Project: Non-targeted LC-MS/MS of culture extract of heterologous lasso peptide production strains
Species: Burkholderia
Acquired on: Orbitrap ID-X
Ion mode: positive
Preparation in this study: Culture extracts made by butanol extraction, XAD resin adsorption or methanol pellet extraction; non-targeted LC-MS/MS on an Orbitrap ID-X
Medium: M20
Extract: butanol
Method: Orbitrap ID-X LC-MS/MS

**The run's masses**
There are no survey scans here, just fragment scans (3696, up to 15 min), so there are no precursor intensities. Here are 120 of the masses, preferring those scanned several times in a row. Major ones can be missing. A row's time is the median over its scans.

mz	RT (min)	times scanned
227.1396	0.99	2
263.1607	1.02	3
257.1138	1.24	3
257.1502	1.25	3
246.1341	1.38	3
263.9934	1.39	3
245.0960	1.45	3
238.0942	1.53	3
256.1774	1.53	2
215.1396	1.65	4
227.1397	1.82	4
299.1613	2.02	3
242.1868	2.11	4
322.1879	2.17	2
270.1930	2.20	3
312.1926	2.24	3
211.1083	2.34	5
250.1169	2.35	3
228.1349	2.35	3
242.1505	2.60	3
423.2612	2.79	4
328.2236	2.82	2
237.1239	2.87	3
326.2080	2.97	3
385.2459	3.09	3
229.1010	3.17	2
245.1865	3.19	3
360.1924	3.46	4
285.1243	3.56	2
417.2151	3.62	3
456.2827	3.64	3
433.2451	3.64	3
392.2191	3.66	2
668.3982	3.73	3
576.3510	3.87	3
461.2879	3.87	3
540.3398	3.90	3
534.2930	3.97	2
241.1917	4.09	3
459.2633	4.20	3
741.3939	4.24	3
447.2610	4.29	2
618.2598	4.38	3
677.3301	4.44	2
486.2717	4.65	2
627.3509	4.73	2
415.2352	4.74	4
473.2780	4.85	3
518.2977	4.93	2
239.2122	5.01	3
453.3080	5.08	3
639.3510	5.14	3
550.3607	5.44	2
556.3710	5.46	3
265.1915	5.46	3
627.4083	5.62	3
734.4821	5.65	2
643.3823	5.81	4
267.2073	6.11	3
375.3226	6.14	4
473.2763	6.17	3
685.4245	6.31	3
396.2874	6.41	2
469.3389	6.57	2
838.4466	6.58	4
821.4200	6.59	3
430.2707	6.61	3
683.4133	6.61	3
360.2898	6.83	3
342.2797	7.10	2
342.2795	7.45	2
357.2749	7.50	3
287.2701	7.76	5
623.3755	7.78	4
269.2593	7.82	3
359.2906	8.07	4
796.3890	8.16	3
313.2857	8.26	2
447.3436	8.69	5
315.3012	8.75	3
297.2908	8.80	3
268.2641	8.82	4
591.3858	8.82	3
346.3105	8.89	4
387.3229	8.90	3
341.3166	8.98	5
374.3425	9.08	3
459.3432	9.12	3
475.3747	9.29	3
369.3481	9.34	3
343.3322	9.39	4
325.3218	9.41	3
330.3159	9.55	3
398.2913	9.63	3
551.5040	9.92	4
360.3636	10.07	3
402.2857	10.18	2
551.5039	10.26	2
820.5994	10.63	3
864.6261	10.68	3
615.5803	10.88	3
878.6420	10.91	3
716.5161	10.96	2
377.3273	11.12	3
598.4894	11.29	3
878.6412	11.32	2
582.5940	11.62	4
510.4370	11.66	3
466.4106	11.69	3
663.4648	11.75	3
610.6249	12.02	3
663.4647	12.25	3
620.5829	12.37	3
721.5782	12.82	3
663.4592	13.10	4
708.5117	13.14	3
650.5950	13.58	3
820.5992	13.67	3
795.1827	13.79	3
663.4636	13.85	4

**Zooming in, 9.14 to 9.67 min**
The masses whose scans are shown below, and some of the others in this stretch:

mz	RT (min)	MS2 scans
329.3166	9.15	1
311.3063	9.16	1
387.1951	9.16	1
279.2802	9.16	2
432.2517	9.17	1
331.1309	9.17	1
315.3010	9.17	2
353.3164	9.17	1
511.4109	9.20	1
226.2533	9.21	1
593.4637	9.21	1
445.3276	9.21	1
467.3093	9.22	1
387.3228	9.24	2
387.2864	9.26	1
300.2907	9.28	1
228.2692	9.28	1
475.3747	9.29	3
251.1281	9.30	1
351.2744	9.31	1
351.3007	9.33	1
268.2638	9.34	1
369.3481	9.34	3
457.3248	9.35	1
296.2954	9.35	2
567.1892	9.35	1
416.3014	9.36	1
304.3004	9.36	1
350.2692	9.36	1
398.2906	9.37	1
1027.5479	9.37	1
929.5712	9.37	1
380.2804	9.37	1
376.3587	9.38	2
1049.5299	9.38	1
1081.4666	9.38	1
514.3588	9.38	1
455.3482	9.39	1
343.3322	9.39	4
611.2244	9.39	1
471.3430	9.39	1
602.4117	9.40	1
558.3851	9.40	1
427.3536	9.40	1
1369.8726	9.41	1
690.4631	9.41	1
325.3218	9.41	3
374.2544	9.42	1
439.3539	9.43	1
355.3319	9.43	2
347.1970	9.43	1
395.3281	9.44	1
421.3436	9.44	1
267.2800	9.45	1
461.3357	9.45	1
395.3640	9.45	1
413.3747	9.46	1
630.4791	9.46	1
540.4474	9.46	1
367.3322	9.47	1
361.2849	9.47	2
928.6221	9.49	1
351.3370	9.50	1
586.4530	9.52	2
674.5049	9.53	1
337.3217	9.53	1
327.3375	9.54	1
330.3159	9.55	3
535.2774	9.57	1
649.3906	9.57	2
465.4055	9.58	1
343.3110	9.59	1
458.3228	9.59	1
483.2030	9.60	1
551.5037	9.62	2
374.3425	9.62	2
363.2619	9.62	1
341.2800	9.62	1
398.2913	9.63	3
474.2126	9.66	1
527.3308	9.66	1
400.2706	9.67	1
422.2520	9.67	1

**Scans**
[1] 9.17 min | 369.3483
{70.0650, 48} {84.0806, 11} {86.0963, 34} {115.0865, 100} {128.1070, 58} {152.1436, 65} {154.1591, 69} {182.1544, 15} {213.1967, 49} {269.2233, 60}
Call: Tentative composition C22H45N2O2+. (p = 0.79).
Peak formulas, by exact mass:
70.0650 C4H8N+
84.0806 C5H10N+
86.0963 C5H12N+
115.0865 C5H11N2O+
128.1070 C7H14NO+
152.1436 C10H18N+
154.1591 C10H20N+
182.1544 C11H20NO+ (loss of C11H25NO)
213.1967 C12H25N2O+ (loss of C10H20O)
269.2233 C15H29N2O2+ (loss of C7H16)

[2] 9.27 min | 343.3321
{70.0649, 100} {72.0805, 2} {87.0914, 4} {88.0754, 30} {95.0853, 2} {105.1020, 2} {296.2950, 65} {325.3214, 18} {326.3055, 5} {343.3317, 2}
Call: Ion formula C20H43N2O2+; adduct and structure open. (p = 1.00).
Peak formulas, by exact mass:
70.0649 C4H8N+
88.0754 C4H10NO+
296.2950 C19H38NO+ (loss of CH5NO)
325.3214 C20H41N2O+ (loss of H2O)
326.3055 C20H40NO2+ (loss of NH3)
343.3317 precursor

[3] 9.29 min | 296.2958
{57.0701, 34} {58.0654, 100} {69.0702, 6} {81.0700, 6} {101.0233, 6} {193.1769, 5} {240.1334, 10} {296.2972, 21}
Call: Ion formula C19H38NO+; adduct and structure open. (p = 1.00).
Peak formulas, by exact mass:
57.0701 C4H9+
58.0654 C3H8N+
69.0702 C5H9+
81.0700 C6H9+
296.2972 precursor

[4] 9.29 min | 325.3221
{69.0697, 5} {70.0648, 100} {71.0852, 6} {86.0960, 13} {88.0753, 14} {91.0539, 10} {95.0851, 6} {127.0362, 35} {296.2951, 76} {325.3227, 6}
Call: Tentative composition C20H41N2O+. (p = 0.88).
Peak formulas, by exact mass:
69.0697 C5H9+
70.0648 C4H8N+
71.0852 C5H11+
86.0960 C5H12N+
88.0753 C4H10NO+
91.0539 C7H7+
95.0851 C7H11+
296.2951 C19H38NO+ (loss of CH3N)
325.3227 precursor

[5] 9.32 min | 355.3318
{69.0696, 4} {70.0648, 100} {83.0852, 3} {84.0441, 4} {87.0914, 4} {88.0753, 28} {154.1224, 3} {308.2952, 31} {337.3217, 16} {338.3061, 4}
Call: C21H43N2O2+; most likely C21H42N2O2 as [M+H]+. No structure assigned. (p = 0.86).
Peak formulas, by exact mass:
70.0648 C4H8N+
88.0753 C4H10NO+
308.2952 C20H38NO+ (loss of CH5NO)
337.3217 C21H41N2O+ (loss of H2O)

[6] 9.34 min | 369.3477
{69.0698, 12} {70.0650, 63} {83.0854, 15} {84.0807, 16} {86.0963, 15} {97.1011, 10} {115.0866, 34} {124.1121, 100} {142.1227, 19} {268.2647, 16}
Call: C22H45N2O2+; most likely C22H44N2O2 as [M+H]+. No structure assigned. A better scan would help confirm this. (p = 0.71).
Peak formulas, by exact mass:
69.0698 C5H9+
70.0650 C4H8N+
83.0854 C6H11+
84.0807 C5H10N+
86.0963 C5H12N+
97.1011 C7H13+
115.0866 C5H11N2O+
124.1121 C8H14N+
142.1227 C8H16NO+
268.2647 C17H34NO+ (loss of C5H11NO)

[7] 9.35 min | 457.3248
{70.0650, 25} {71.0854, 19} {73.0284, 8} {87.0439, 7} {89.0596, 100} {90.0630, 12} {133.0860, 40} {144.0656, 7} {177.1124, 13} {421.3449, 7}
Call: Small ions: 144.0656 C6H10NO3+, 133.0860 C6H13O3+, 89.0596 C4H9O2+, 87.0439 C4H7O2+, 73.0284 C3H5O2+, 71.0854 C5H11+, 70.0650 C4H8N+.

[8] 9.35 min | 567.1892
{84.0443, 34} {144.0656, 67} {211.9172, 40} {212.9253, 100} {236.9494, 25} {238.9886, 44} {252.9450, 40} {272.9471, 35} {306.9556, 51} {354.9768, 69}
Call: Small ions: 144.0656 C6H10NO3+, 84.0443 C4H6NO+.

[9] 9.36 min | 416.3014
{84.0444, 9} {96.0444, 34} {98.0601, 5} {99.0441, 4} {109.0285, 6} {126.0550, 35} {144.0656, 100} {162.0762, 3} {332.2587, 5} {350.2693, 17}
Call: Tentative composition C22H42NO6+. (p = 0.66).
Peak formulas, by exact mass:
84.0444 C4H6NO+
96.0444 C5H6NO+
98.0601 C5H8NO+
109.0285 C6H5O2+
126.0550 C6H8NO2+
144.0656 C6H10NO3+
332.2587 C21H34NO2+
350.2693 C21H36NO3+

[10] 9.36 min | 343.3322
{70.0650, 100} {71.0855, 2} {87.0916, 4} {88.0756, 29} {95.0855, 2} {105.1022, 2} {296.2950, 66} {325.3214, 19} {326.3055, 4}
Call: Ion formula C20H43N2O2+; adduct and structure open. (p = 1.00).
Peak formulas, by exact mass:
70.0650 C4H8N+
88.0756 C4H10NO+
296.2950 C19H38NO+ (loss of CH5NO)
325.3214 C20H41N2O+ (loss of H2O)
326.3055 C20H40NO2+ (loss of NH3)

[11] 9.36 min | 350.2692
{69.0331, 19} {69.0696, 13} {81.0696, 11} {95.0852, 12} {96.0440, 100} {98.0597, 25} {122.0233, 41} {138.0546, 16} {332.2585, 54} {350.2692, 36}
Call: Ion formula C21H36NO3+; adduct and structure open. (p = 0.98).
Peak formulas, by exact mass:
69.0331 C4H5O+
69.0696 C5H9+
81.0696 C6H9+
95.0852 C7H11+
96.0440 C5H6NO+
98.0597 C5H8NO+
122.0233 C6H4NO2+
138.0546 C7H8NO2+
332.2585 C21H34NO2+ (loss of H2O)
350.2692 precursor

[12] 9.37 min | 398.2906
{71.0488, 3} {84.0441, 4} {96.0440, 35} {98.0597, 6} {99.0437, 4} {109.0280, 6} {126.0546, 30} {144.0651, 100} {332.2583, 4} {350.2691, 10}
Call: Ion formula C22H40NO5+; adduct and structure open. (p = 0.99).
Peak formulas, by exact mass:
96.0440 C5H6NO+
98.0597 C5H8NO+
99.0437 C5H7O2+
109.0280 C6H5O2+
126.0546 C6H8NO2+
144.0651 C6H10NO3+
350.2691 C21H36NO3+ (loss of CH4O2)

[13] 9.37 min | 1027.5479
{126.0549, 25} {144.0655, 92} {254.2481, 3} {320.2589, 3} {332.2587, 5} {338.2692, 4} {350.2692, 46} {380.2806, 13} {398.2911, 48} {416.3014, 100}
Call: Small ions: 144.0655 C6H10NO3+, 126.0549 C6H8NO2+.

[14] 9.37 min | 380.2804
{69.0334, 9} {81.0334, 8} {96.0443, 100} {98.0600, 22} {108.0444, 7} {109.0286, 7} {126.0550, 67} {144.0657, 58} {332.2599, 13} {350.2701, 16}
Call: Ion formula C22H38NO4+; adduct and structure open. (p = 0.99).
Peak formulas, by exact mass:
69.0334 C4H5O+
81.0334 C5H5O+
96.0443 C5H6NO+
98.0600 C5H8NO+
108.0444 C6H6NO+
109.0286 C6H5O2+
126.0550 C6H8NO2+
144.0657 C6H10NO3+
332.2599 C21H34NO2+ (loss of CH4O2)
350.2701 C21H36NO3+ (loss of CH2O)

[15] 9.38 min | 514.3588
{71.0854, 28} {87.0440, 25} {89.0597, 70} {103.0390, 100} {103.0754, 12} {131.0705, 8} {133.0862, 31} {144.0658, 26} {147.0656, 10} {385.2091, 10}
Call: Ion formula C24H52NO10+; adduct and structure open. (p = 1.00). Class: Carboxylic acids and derivatives.
Peak formulas, by exact mass:
71.0854 C5H11+
87.0440 C4H7O2+
89.0597 C4H9O2+
103.0390 C4H7O3+
103.0754 C5H11O2+
131.0705 C6H11O3+
133.0862 C6H13O3+
147.0656 C6H11O4+

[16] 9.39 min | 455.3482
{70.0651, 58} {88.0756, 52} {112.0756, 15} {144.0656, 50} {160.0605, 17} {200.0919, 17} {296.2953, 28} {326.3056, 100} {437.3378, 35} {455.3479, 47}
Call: Tentative composition C25H47N2O5+. (p = 0.77).
Peak formulas, by exact mass:
70.0651 C4H8N+
88.0756 C4H10NO+
112.0756 C6H10NO+
144.0656 C6H10NO3+
160.0605 C6H10NO4+
200.0919 C9H14NO4+
296.2953 C19H38NO+ (loss of C6H9NO4)
326.3056 C20H40NO2+ (loss of C5H7NO3)
437.3378 C25H45N2O4+ (loss of H2O)
455.3479 precursor

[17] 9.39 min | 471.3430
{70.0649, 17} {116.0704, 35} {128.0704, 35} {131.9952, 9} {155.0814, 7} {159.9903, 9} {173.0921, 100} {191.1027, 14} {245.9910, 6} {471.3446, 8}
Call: Tentative composition C25H47N2O6+. (p = 0.58).
Peak formulas, by exact mass:
70.0649 C4H8N+
116.0704 C5H10NO2+
128.0704 C6H10NO2+
155.0814 C7H11N2O2+
173.0921 C7H13N2O3+
191.1027 C7H15N2O4+
471.3446 precursor

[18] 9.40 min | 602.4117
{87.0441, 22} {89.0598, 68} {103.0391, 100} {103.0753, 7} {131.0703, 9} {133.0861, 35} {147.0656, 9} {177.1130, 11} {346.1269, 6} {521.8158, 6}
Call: C28H60NO12+; most likely C28H56O12 as [M+NH4]+. No structure assigned. (p = 1.00). Class: Carboxylic acids and derivatives.
Ranked candidates for C28H56O12 [M+NH4]+:
CCCCCCCCOCCOCCOCCOCCOCCOCCOCCOCCOCCOCC(=O)O 43%
CCCCOCCOCCOCCOCCOCCOCCOCCOCCOCCOCC(=O)OC(C)(C)C 8%
none of these 49%
Peak formulas, by exact mass:
87.0441 C4H7O2+
89.0598 C4H9O2+
103.0391 C4H7O3+
103.0753 C5H11O2+
131.0703 C6H11O3+
133.0861 C6H13O3+
147.0656 C6H11O4+
177.1130 C8H17O4+

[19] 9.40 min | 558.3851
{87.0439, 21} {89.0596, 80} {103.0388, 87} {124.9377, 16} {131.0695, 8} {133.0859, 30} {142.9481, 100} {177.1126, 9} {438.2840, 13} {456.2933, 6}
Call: C26H56NO11+; most likely C26H52O11 as [M+NH4]+. No structure assigned. (p = 0.92). Class: Carboxylic acids and derivatives.
Ranked candidates for C26H52O11 [M+NH4]+:
CCCCCCCCOCCOCCOCCOCCOCCOCCOCCOCCOCC(=O)O 52%
none of these 48%
Peak formulas, by exact mass:
87.0439 C4H7O2+
89.0596 C4H9O2+
103.0388 C4H7O3+
131.0695 C6H11O3+
133.0859 C6H13O3+
177.1126 C8H17O4+

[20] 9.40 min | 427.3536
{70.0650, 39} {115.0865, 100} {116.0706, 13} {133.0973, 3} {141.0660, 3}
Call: Level 3: related to FA 16:1 amide of ornithine, with +C3H6O (+58.0419 Da). 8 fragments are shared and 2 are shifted. Formula C24H46N2O4, [M+H]+. The formula is firmer than the structure.
Peak formulas, by exact mass:
70.0650 C4H8N+
115.0865 C5H11N2O+
116.0706 C5H10NO2+
133.0973 C5H13N2O2+

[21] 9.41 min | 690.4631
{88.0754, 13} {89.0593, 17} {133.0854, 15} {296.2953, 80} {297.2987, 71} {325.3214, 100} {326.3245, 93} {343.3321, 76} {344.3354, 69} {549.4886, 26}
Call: Ion formula C32H68NO14+; adduct and structure open. A better scan would help confirm this. Some main peaks are unassigned, so the spectrum may be mixed.

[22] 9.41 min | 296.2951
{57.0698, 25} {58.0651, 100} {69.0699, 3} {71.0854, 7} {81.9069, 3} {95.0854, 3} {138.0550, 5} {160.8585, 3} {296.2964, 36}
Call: Ion formula C19H38NO+; adduct and structure open. (p = 1.00).
Peak formulas, by exact mass:
57.0698 C4H9+
58.0651 C3H8N+
71.0854 C5H11+
296.2964 precursor

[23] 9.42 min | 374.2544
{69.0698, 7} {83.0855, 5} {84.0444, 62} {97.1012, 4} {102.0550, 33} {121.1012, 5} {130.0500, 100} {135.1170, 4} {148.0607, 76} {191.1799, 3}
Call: C19H36NO6+; most likely C19H35NO6 as [M+H]+. No structure assigned. (p = 1.00). Class: Carboxylic acids and derivatives.
Ranked candidates for C19H35NO6 [M+H]+:
3-hydroxytetradecanoyl glutamic acid, CCCCCCCCCCCC(O)CC(=O)NC(CCC(=O)O)C(=O)O (in silico) 12%
none of these 88%
Peak formulas, by exact mass:
69.0698 C5H9+
83.0855 C6H11+
84.0444 C4H6NO+
97.1012 C7H13+
102.0550 C4H8NO2+
121.1012 C9H13+
130.0500 C5H8NO3+
135.1170 C10H15+
148.0607 C5H10NO4+

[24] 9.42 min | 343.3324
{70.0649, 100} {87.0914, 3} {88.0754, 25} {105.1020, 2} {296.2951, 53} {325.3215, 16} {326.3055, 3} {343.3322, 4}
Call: Ion formula C20H43N2O2+; adduct and structure open. (p = 1.00).
Peak formulas, by exact mass:
70.0649 C4H8N+
88.0754 C4H10NO+
296.2951 C19H38NO+ (loss of CH5NO)
325.3215 C20H41N2O+ (loss of H2O)
343.3322 precursor

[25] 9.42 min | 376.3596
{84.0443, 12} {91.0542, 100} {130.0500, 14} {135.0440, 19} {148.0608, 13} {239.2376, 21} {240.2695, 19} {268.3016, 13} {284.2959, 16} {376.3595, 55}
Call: C25H46NO+; most likely C25H46NO as [M]+. No structure assigned. (p = 0.73). Class: Benzene and substituted derivatives.
Ranked candidates for C25H46NO [M]+:
CCCCCCCCCCCCCCCC(O)[N+](C)(C)Cc1ccccc1 (in silico) 9%
CCCCCCCCCCCCC(O)CCC[N+](C)(C)Cc1ccccc1 (in silico) 5%
benzyl-(2-hydroxyhexadecan-3-yl)-dimethylazanium, CCCCCCCCCCCCCC(C(C)O)[N+](C)(C)Cc1ccccc1 4%
benzyl-(2-hydroxyhexadecyl)-dimethylazanium, CCCCCCCCCCCCCCC(O)C[N+](C)(C)Cc1ccccc1 3%
none of these 79%
Peak formulas, by exact mass:
84.0443 C4H6NO+
91.0542 C7H7+
239.2376 C16H31O+ (loss of C9H15N)
240.2695 C16H34N+ (loss of C9H12O)
284.2959 C18H38NO+ (loss of C7H8)
376.3595 precursor

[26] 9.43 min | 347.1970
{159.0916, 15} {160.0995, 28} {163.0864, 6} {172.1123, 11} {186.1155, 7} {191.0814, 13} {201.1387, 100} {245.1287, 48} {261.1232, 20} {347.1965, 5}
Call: Tentative composition C19H27N2O4+. (p = 0.61).
Peak formulas, by exact mass:
159.0916 C10H11N2+ (loss of C9H16O4)
160.0995 C10H12N2+•
163.0864 C9H11N2O+ (loss of C10H16O3)
172.1123 C12H14N+ (loss of C7H13NO4)
191.0814 C10H11N2O2+ (loss of C9H16O2)
201.1387 C13H17N2+ (loss of C6H10O4)
245.1287 C14H17N2O2+ (loss of C5H10O2)
261.1232 C14H17N2O3+ (loss of C5H10O)
347.1965 precursor

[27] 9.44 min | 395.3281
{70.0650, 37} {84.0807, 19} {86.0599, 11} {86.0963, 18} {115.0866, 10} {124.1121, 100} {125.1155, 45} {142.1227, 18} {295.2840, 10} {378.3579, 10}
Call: Probably FA 18:2 amide of ornithine, C23H42N2O3, as [M+H]+. (p = 0.75).
Peak formulas, by exact mass:
70.0650 C4H8N+
84.0807 C5H10N+
86.0599 C4H8NO+
86.0963 C5H12N+
115.0866 C5H11N2O+
124.1121 C8H14N+
142.1227 C8H16NO+

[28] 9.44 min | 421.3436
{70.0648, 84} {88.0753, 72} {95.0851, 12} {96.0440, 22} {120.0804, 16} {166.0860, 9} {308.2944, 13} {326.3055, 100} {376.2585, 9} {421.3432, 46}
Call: Tentative composition C25H45N2O3+. (p = 0.64).
Peak formulas, by exact mass:
70.0648 C4H8N+
88.0753 C4H10NO+
95.0851 C7H11+
96.0440 C5H6NO+
120.0804 C8H10N+
166.0860 C9H12NO2+
308.2944 C20H38NO+ (loss of C5H7NO2)
326.3055 C20H40NO2+ (loss of C5H5NO)
421.3432 precursor

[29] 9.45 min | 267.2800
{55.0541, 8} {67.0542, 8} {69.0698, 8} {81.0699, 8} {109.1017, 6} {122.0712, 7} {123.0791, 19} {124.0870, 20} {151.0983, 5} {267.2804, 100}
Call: Small ions: 109.1017 C8H13+, 81.0699 C6H9+, 69.0698 C5H9+, 67.0542 C5H7+, 55.0541 C4H7+.

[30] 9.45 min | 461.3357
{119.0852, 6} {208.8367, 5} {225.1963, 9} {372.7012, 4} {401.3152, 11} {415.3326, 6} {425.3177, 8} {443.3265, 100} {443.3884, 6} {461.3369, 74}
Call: Tentative composition C25H46N2NaO4+. A better scan would help confirm this. (p = 0.79).
Peak formulas, by exact mass:
119.0852 C9H11+
225.1963 C13H25N2O+
443.3265 C25H44N2NaO3+ (loss of H2O)
461.3369 precursor

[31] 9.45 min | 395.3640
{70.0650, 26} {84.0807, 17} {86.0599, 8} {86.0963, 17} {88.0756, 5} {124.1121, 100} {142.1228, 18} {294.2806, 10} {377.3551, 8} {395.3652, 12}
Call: Ion formula C24H47N2O2+; adduct and structure open. (p = 0.94).
Peak formulas, by exact mass:
70.0650 C4H8N+
84.0807 C5H10N+
86.0599 C4H8NO+
86.0963 C5H12N+
88.0756 C4H10NO+
124.1121 C8H14N+
142.1228 C8H16NO+
294.2806 C19H36NO+ (loss of C5H11NO)
395.3652 precursor

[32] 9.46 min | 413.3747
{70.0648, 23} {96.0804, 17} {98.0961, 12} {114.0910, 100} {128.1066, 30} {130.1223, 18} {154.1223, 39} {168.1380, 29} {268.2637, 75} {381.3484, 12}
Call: Ion formula C24H49N2O3+; adduct and structure open. (p = 0.99).
Peak formulas, by exact mass:
70.0648 C4H8N+
96.0804 C6H10N+
98.0961 C6H12N+
114.0910 C6H12NO+
128.1066 C7H14NO+
130.1223 C7H16NO+
154.1223 C9H16NO+
168.1380 C10H18NO+
268.2637 C17H34NO+ (loss of C7H15NO2)
381.3484 C23H45N2O2+ (loss of CH4O)

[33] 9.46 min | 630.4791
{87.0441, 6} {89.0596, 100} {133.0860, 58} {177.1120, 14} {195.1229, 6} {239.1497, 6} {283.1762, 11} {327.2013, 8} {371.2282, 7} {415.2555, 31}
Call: C31H68NO11+; most likely C31H64O11 as [M+NH4]+. No structure assigned. (p = 0.82).
Ranked candidates for C31H64O11 [M+NH4]+:
CCCCCCCCCCCOCCOCCOCCOCCOCCOCCOCCOCCOCCOCCO 35%
CCCCCC(CCCCC)OCCOCCOCCOCCOCCOCCOCCOCCOCCOCCO 7%
none of these 58%
Peak formulas, by exact mass:
87.0441 C4H7O2+
89.0596 C4H9O2+
133.0860 C6H13O3+
177.1120 C8H17O4+
195.1229 C8H19O5+
239.1497 C10H23O6+
283.1762 C12H27O7+
327.2013 C14H31O8+
371.2282 C16H35O9+
415.2555 C18H39O10+

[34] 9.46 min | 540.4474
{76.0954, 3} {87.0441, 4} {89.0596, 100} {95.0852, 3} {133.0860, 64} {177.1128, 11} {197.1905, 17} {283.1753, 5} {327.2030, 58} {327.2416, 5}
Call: [M+NH4]+ of C28H58O8; a weak lead is CCCCCCCCCCCCCCOCCOCCOCCOCCOCCOCCOCCO or something close to it. (p = 0.60). Class: Organooxygen compounds.
Peak formulas, by exact mass:
197.1905 C13H25O+
283.1753 C12H27O7+
327.2030 C14H31O8+

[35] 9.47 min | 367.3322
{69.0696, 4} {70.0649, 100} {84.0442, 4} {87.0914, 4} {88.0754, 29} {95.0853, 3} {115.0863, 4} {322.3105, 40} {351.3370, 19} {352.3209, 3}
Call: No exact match. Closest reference: FA 18:2 amide of ornithine ([M+H]+ 395.3268), shifted by -27.9949 (-CO). (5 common, 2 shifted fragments) Formula C22H42N2O2, [M+H]+. Treat the relationship as a lead only.
Peak formulas, by exact mass:
69.0696 C5H9+
70.0649 C4H8N+
87.0914 C4H11N2+
88.0754 C4H10NO+
95.0853 C7H11+
115.0863 C5H11N2O+

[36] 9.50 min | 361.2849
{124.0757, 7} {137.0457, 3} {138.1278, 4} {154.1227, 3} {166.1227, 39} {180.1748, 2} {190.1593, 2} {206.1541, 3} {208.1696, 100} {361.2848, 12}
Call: C22H37N2O2+; most likely C22H36N2O2 as [M+H]+. No structure assigned. (p = 0.80).
Peak formulas, by exact mass:
124.0757 C7H10NO+
166.1227 C10H16NO+ (loss of C12H21NO)
208.1696 C13H22NO+ (loss of C9H15NO)
361.2848 precursor

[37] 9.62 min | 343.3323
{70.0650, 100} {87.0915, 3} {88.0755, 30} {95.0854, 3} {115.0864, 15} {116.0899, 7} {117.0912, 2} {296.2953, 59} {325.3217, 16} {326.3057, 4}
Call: C20H43N2O2+; most likely C20H42N2O2 as [M+H]+. No structure assigned. (p = 0.88).
Peak formulas, by exact mass:
70.0650 C4H8N+
88.0755 C4H10NO+
115.0864 C5H11N2O+
296.2953 C19H38NO+ (loss of CH5NO)
325.3217 C20H41N2O+ (loss of H2O)

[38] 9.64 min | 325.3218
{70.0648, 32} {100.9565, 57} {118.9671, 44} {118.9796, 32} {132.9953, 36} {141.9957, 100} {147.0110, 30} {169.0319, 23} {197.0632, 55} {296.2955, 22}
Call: Ion formula C20H41N2O+; adduct and structure open. A better scan would help confirm this. Some main peaks are unassigned, so the spectrum may be mixed.

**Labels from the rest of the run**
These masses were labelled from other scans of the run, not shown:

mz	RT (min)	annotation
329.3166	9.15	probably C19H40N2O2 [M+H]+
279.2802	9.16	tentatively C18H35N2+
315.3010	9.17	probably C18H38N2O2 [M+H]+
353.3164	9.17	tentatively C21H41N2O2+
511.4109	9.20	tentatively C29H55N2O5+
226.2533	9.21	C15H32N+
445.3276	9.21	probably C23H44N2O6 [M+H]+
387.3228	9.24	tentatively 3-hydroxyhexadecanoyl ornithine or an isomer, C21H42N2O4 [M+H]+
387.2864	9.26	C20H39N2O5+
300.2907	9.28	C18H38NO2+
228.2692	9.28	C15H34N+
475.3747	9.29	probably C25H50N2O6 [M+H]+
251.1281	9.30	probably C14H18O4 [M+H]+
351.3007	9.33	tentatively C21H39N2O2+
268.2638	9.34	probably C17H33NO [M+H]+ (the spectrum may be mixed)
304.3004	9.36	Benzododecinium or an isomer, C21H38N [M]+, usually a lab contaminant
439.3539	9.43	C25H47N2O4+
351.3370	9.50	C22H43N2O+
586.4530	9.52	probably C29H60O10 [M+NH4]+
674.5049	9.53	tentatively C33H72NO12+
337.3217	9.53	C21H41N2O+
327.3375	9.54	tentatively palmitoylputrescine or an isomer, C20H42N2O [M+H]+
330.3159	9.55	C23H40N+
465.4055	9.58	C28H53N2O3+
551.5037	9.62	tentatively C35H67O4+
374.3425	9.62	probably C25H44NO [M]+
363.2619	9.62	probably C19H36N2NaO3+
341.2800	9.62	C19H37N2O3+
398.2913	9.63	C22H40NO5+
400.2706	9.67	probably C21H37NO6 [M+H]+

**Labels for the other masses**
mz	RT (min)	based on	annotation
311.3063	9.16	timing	probably [M+H-H2O]+ of the molecule that gives 329.3166 (C19H40N2O2)
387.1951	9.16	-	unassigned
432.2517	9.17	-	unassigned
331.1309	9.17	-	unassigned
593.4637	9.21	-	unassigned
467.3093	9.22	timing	probably [M+Na]+ of the molecule that gives 445.3276 (C23H44N2O6)
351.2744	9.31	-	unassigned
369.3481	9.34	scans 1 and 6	probably C22H44N2O2 [M+H]+
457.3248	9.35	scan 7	unassigned
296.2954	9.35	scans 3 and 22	C19H38NO+
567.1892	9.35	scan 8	unassigned
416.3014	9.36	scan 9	tentatively C22H42NO6+
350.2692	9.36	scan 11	C21H36NO3+
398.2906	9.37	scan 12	C22H40NO5+
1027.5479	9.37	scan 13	unassigned
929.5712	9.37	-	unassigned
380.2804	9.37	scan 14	C22H38NO4+
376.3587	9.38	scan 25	probably C25H46NO [M]+
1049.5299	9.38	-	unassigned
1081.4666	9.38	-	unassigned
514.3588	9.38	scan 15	C24H52NO10+
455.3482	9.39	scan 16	tentatively C25H47N2O5+
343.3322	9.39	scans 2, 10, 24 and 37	probably C20H42N2O2 [M+H]+
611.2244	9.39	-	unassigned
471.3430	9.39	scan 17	tentatively C25H47N2O6+
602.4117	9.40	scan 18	probably C28H56O12 [M+NH4]+
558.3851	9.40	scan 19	probably C26H52O11 [M+NH4]+
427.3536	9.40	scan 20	probably C24H46N2O4 [M+H]+
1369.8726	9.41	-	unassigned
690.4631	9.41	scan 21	probably C32H68NO14+ (the spectrum may be mixed)
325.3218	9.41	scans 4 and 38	tentatively C20H41N2O+
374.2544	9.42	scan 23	probably C19H35NO6 [M+H]+
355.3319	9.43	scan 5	probably C21H42N2O2 [M+H]+
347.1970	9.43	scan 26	tentatively C19H27N2O4+
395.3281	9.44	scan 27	likely FA 18:2 amide of ornithine, C23H42N2O3 [M+H]+
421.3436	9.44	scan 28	tentatively C25H45N2O3+
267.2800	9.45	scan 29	unassigned
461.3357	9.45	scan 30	tentatively C25H46N2NaO4+
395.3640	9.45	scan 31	C24H47N2O2+
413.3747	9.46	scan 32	C24H49N2O3+
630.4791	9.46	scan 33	probably C31H64O11 [M+NH4]+
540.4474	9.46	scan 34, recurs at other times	tentatively CCCCCCCCCCCCCCOCCOCCOCCOCCOCCOCCOCCO or an isomer, C28H58O8 [M+NH4]+, usually a lab contaminant (perhaps background, or a peak's tail)
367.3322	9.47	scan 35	probably C22H42N2O2 [M+H]+
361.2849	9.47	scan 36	probably C22H36N2O2 [M+H]+
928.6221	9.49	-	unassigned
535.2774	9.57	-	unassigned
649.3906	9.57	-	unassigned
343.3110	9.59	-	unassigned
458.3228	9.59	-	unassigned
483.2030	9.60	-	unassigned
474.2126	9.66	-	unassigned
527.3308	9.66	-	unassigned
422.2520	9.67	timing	probably [M+Na]+ of the molecule that gives 400.2706 (C21H37NO6)

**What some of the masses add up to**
- At 9.15 min, 2 masses probably come from one molecule, C19H40N2O2: 329.3166 [M+H]+ and 311.3063 [M+H-H2O]+.
- At 9.21 min, 2 masses probably come from one molecule, C23H44N2O6: 445.3276 [M+H]+ and 467.3093 [M+Na]+.
- At 9.67 min, 2 masses probably come from one molecule, C21H37NO6: 400.2706 [M+H]+ and 422.2520 [M+Na]+.